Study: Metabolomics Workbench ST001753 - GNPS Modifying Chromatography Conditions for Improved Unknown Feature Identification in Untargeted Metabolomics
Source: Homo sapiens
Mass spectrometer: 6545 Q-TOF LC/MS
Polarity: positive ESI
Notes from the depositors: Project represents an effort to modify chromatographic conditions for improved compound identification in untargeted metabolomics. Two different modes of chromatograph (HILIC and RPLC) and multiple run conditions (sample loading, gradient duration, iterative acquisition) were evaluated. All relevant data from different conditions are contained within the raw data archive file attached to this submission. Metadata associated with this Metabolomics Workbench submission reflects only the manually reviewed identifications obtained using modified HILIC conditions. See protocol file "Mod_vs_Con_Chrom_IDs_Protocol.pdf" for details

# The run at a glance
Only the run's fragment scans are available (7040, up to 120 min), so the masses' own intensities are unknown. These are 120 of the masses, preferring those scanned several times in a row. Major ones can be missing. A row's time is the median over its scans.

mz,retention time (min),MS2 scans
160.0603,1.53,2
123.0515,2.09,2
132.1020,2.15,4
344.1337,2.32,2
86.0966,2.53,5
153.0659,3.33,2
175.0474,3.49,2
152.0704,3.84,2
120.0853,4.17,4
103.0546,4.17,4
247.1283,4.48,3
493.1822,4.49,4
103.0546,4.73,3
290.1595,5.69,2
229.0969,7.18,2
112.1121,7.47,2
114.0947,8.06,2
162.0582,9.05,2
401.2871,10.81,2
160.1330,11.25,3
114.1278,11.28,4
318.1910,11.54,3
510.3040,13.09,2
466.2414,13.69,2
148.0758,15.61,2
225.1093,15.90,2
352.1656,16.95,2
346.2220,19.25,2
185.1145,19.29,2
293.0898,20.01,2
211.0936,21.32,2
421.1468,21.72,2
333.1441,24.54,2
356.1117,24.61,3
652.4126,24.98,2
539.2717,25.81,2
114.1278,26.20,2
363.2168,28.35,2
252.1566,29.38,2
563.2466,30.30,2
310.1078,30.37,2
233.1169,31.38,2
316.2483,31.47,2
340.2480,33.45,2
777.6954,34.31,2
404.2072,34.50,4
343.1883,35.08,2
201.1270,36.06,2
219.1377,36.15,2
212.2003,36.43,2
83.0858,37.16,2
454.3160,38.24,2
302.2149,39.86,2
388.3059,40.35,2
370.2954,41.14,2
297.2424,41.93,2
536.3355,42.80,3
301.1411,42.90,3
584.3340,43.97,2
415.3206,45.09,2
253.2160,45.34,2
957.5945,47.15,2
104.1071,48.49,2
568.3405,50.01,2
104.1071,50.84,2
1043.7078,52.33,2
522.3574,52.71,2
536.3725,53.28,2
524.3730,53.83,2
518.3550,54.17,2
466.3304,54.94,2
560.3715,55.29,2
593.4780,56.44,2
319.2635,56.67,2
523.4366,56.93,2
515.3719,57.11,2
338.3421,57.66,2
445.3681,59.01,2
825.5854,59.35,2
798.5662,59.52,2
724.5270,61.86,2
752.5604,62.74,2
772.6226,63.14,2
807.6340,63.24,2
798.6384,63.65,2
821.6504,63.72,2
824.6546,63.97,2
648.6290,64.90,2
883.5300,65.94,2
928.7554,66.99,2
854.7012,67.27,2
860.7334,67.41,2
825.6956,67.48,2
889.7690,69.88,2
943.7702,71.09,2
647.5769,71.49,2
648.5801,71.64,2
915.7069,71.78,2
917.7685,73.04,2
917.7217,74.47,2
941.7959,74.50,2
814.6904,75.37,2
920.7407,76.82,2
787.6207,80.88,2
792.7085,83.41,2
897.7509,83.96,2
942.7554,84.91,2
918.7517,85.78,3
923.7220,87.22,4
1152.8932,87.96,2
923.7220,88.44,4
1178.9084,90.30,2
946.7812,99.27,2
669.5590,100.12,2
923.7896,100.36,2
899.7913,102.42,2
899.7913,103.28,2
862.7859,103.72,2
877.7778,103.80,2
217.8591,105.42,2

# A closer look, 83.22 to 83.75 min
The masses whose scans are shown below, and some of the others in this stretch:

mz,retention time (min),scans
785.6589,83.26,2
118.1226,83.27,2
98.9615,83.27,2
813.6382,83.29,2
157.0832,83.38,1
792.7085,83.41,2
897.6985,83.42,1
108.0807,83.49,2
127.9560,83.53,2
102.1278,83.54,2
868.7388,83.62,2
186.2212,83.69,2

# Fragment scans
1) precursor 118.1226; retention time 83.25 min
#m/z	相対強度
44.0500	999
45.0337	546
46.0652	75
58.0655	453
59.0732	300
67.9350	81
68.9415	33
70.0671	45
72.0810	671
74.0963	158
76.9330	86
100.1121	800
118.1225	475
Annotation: C6H15NO, seen as [M+H]+. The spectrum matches N,N-Diethylethanolamine, CCN(CC)CCO (MSI level 2). Belongs to Organic nitrogen compounds / Organonitrogen compounds.
Peak formulas, by exact mass: m/z 118.1225 precursor; m/z 100.1121 C6H14N+ (loss of H2O); m/z 74.0963 C4H12N+ (loss of C2H4O); m/z 72.0810 C4H10N+ (loss of C2H6O); m/z 58.0655 C3H8N+ (loss of C3H8O); m/z 46.0652 C2H8N+ (loss of C4H8O); m/z 45.0337 C2H5O+ (loss of C4H11N); m/z 44.0500 C2H6N+ (loss of C4H10O)

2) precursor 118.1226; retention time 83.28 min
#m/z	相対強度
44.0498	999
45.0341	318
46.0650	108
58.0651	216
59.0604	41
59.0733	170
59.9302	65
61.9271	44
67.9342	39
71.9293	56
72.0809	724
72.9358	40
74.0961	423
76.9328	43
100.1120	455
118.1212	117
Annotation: Putatively N,N-Diethylethanolamine (C6H15NO, [M+H]+): CCN(CC)CCO. Class: Organic nitrogen compounds > Organonitrogen compounds.
Peak formulas, by exact mass: m/z 118.1212 precursor; m/z 100.1120 C6H14N+ (loss of H2O); m/z 74.0961 C4H12N+ (loss of C2H4O); m/z 72.0809 C4H10N+ (loss of C2H6O); m/z 58.0651 C3H8N+ (loss of C3H8O); m/z 46.0650 C2H8N+ (loss of C4H8O); m/z 45.0341 C2H5O+ (loss of C4H11N); m/z 44.0498 C2H6N+ (loss of C4H10O)

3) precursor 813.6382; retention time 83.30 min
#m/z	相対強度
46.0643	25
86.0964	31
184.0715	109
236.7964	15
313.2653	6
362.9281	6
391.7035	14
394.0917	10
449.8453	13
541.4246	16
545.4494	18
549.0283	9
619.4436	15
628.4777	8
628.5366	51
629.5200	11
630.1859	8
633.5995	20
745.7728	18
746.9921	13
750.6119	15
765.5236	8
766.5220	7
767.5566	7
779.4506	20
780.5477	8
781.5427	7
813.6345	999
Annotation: Fragments with one fitting formula: 86.0964 C5H12N+, 46.0643 C2H8N+. No confident formula. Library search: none.

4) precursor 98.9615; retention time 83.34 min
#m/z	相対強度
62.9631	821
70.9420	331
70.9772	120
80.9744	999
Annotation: Reads as inorganic or metal-containing ion. Estimated probability 0.80.

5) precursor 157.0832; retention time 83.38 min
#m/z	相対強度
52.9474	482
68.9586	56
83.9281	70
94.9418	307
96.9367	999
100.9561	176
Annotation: Reads as inorganic or metal-containing ion. Estimated probability 0.80.

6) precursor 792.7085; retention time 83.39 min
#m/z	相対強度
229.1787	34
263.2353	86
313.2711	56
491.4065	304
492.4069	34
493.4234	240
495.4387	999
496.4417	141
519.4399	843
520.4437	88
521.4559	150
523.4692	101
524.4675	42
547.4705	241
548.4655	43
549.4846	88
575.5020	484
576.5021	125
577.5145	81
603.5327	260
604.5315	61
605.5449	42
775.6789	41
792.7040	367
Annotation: Level 3: TG 46:2 | C49H90O6 | [M+NH4]+.
Peak formulas, by exact mass: m/z 792.7040 precursor; m/z 775.6789 C49H91O6+ (loss of NH3); m/z 604.5315 C38H70NO4+; m/z 603.5327 C39H71O4+; m/z 575.5020 C37H67O4+; m/z 549.4846 C35H65O4+; m/z 548.4655 C34H62NO4+; m/z 547.4705 C35H63O4+; m/z 524.4675 C32H62NO4+; m/z 523.4692 C33H63O4+; m/z 521.4559 C33H61O4+; m/z 519.4399 C33H59O4+; m/z 495.4387 C31H59O4+; m/z 493.4234 C31H57O4+; m/z 491.4065 C31H55O4+; m/z 263.2353 C18H31O+

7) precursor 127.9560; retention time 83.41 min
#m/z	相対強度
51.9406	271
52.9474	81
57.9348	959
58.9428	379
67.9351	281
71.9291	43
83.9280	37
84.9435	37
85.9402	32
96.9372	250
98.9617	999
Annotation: Reads as inorganic or metal-containing ion. Estimated probability 0.80.

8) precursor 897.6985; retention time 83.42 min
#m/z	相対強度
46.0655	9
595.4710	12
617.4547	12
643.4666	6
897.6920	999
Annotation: Tentative composition C59H93O6+. Estimated probability 0.57.
Peak formulas, by exact mass: m/z 897.6920 precursor; m/z 617.4547 C41H61O4+; m/z 595.4710 C39H63O4+

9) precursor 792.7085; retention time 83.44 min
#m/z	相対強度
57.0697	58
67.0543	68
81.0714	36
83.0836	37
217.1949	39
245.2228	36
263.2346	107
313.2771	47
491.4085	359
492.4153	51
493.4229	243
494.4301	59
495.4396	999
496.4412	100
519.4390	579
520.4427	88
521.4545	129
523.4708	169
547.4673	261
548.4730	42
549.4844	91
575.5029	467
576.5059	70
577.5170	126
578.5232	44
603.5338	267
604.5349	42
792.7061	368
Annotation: Lipid: TG 46:2 (C49H90O6, [M+NH4]+).
Peak formulas, by exact mass: m/z 792.7061 precursor; m/z 603.5338 C39H71O4+; m/z 577.5170 C37H69O4+; m/z 575.5029 C37H67O4+; m/z 549.4844 C35H65O4+; m/z 523.4708 C33H63O4+; m/z 521.4545 C33H61O4+; m/z 519.4390 C33H59O4+; m/z 495.4396 C31H59O4+; m/z 493.4229 C31H57O4+; m/z 491.4085 C31H55O4+; m/z 67.0543 C5H7+; m/z 57.0697 C4H9+

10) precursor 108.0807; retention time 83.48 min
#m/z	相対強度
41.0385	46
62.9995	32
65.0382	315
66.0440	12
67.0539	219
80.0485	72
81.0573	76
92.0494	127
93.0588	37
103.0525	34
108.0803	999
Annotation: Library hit: 2,6-Dimethylpyridine; C7H9N; [M+H]+; Cc1cccc(C)n1. (Pyridines and derivatives).
Peak formulas, by exact mass: m/z 108.0803 precursor; m/z 92.0494 C6H6N+ (loss of CH4); m/z 80.0485 C5H6N+ (loss of C2H4); m/z 67.0539 C5H7+ (loss of C2H3N); m/z 65.0382 C5H5+ (loss of C2H5N); m/z 41.0385 C3H5+ (loss of C4H5N)

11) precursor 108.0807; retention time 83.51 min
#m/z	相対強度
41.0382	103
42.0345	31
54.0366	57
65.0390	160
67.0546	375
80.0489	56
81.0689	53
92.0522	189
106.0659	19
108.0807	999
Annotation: Composition C7H10N+; not identified further. Estimated probability 1.00. Class: Pyridines and derivatives.
Peak formulas, by exact mass: m/z 108.0807 precursor; m/z 81.0689 C6H9+ (loss of HCN); m/z 80.0489 C5H6N+ (loss of C2H4); m/z 67.0546 C5H7+ (loss of C2H3N); m/z 65.0390 C5H5+ (loss of C2H5N); m/z 42.0345 C2H4N+ (loss of C5H6); m/z 41.0382 C3H5+ (loss of C4H5N)

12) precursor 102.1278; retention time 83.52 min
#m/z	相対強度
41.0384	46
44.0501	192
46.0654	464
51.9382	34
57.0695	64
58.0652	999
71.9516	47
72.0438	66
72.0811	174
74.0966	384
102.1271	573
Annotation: [M+H]+ of C6H15N; a weak lead is Triethylamine, CCN(CC)CC or something close to it. Estimated probability 0.50. Class: Organonitrogen compounds.
Candidates for C6H15N [M+H]+, with the chance of each: Triethylamine, CCN(CC)CC 0.47; other 0.53
Peak formulas, by exact mass: m/z 102.1271 precursor; m/z 74.0966 C4H12N+ (loss of C2H4); m/z 72.0811 C4H10N+ (loss of C2H6); m/z 58.0652 C3H8N+ (loss of C3H8); m/z 57.0695 C4H9+ (loss of C2H7N); m/z 46.0654 C2H8N+ (loss of C4H8); m/z 44.0501 C2H6N+ (loss of C4H10); m/z 41.0384 C3H5+

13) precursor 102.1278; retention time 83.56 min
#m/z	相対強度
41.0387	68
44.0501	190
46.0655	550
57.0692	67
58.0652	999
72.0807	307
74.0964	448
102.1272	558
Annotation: [M+H]+ of C6H15N; a weak lead is Triethylamine, CCN(CC)CC or something close to it. Estimated probability 0.50. Class: Organonitrogen compounds.
Candidates for C6H15N [M+H]+, with the chance of each: Triethylamine, CCN(CC)CC 0.48; other 0.52
Peak formulas, by exact mass: m/z 102.1272 precursor; m/z 74.0964 C4H12N+ (loss of C2H4); m/z 72.0807 C4H10N+ (loss of C2H6); m/z 58.0652 C3H8N+ (loss of C3H8); m/z 57.0692 C4H9+ (loss of C2H7N); m/z 46.0655 C2H8N+ (loss of C4H8); m/z 44.0501 C2H6N+ (loss of C4H10); m/z 41.0387 C3H5+

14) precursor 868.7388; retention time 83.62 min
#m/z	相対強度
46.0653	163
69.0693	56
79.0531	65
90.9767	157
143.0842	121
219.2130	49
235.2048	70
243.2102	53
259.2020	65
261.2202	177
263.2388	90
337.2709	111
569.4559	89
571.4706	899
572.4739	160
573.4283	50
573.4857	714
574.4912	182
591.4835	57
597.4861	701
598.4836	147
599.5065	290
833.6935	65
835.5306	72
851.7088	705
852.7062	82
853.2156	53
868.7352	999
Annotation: Composition C55H98NO6+; not identified further. Estimated probability 1.00. Class: Glycerolipids.
Peak formulas, by exact mass: m/z 868.7352 precursor; m/z 852.7062 C54H94NO6+ (loss of CH4); m/z 851.7088 C55H95O6+ (loss of NH3); m/z 598.4836 C38H64NO4+; m/z 597.4861 C39H65O4+; m/z 573.4857 C37H65O4+; m/z 571.4706 C37H63O4+; m/z 569.4559 C37H61O4+; m/z 261.2202 C18H29O+; m/z 243.2102 C18H27+; m/z 235.2048 C16H27O+; m/z 79.0531 C6H7+; m/z 69.0693 C5H9+

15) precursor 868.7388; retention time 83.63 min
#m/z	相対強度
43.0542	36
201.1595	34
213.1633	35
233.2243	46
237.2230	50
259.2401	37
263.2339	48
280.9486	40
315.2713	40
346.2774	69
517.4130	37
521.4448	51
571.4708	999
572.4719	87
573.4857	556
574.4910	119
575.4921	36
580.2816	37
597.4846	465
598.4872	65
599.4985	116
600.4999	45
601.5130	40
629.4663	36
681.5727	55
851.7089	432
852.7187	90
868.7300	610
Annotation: Lipid: TG 52:6 (C55H94O6, [M+NH4]+).
Peak formulas, by exact mass: m/z 868.7300 precursor; m/z 851.7089 C55H95O6+ (loss of NH3); m/z 597.4846 C39H65O4+; m/z 573.4857 C37H65O4+; m/z 571.4708 C37H63O4+

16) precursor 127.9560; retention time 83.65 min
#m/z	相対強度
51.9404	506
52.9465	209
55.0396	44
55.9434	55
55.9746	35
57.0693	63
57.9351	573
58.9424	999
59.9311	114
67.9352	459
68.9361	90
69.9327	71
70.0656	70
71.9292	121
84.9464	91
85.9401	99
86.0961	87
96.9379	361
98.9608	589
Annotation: Reads as inorganic or metal-containing ion. Estimated probability 0.80.

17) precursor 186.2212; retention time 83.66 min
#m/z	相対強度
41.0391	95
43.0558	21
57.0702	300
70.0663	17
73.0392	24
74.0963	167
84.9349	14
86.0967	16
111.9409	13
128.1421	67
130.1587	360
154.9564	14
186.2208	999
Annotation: Composition C12H28N+; not identified further. Estimated probability 1.00. Class: Organonitrogen compounds.
Peak formulas, by exact mass: m/z 186.2208 precursor; m/z 130.1587 C8H20N+ (loss of C4H8); m/z 128.1421 C8H18N+ (loss of C4H10); m/z 86.0967 C5H12N+; m/z 74.0963 C4H12N+; m/z 57.0702 C4H9+; m/z 41.0391 C3H5+

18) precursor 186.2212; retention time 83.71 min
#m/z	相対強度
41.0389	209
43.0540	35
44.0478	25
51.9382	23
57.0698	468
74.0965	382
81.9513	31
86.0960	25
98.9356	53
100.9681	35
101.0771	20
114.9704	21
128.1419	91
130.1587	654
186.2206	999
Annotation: Composition C12H28N+; not identified further. Estimated probability 1.00. Class: Organonitrogen compounds.
Peak formulas, by exact mass: m/z 186.2206 precursor; m/z 130.1587 C8H20N+ (loss of C4H8); m/z 74.0965 C4H12N+; m/z 57.0698 C4H9+; m/z 43.0540 C3H7+; m/z 41.0389 C3H5+

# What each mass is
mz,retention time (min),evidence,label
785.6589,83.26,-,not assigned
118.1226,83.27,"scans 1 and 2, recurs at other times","putatively N,N-Diethylethanolamine, C6H15NO [M+H]+, usually a lab contaminant (perhaps background, or a peak's tail)"
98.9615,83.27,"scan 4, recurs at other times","probably an inorganic or metal-containing ion (perhaps background, or a peak's tail)"
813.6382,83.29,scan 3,not assigned
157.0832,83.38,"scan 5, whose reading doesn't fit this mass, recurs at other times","not assigned (perhaps background, or a peak's tail)"
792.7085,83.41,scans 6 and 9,"TG 46:2, C49H90O6 [M+NH4]+"
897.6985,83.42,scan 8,tentatively C59H93O6+
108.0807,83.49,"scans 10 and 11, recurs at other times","putatively 2,6-Dimethylpyridine, C7H9N [M+H]+, usually a lab contaminant (perhaps background, or a peak's tail)"
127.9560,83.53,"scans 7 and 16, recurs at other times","probably an inorganic or metal-containing ion (perhaps background, or a peak's tail)"
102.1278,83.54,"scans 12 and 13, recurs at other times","tentatively Triethylamine or an isomer, C6H15N [M+H]+, usually a lab contaminant (perhaps background, or a peak's tail)"
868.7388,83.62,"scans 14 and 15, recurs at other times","TG 52:6, C55H94O6 [M+NH4]+ (perhaps background, or a peak's tail)"
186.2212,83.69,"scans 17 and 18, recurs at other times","C12H28N+ (perhaps background, or a peak's tail)"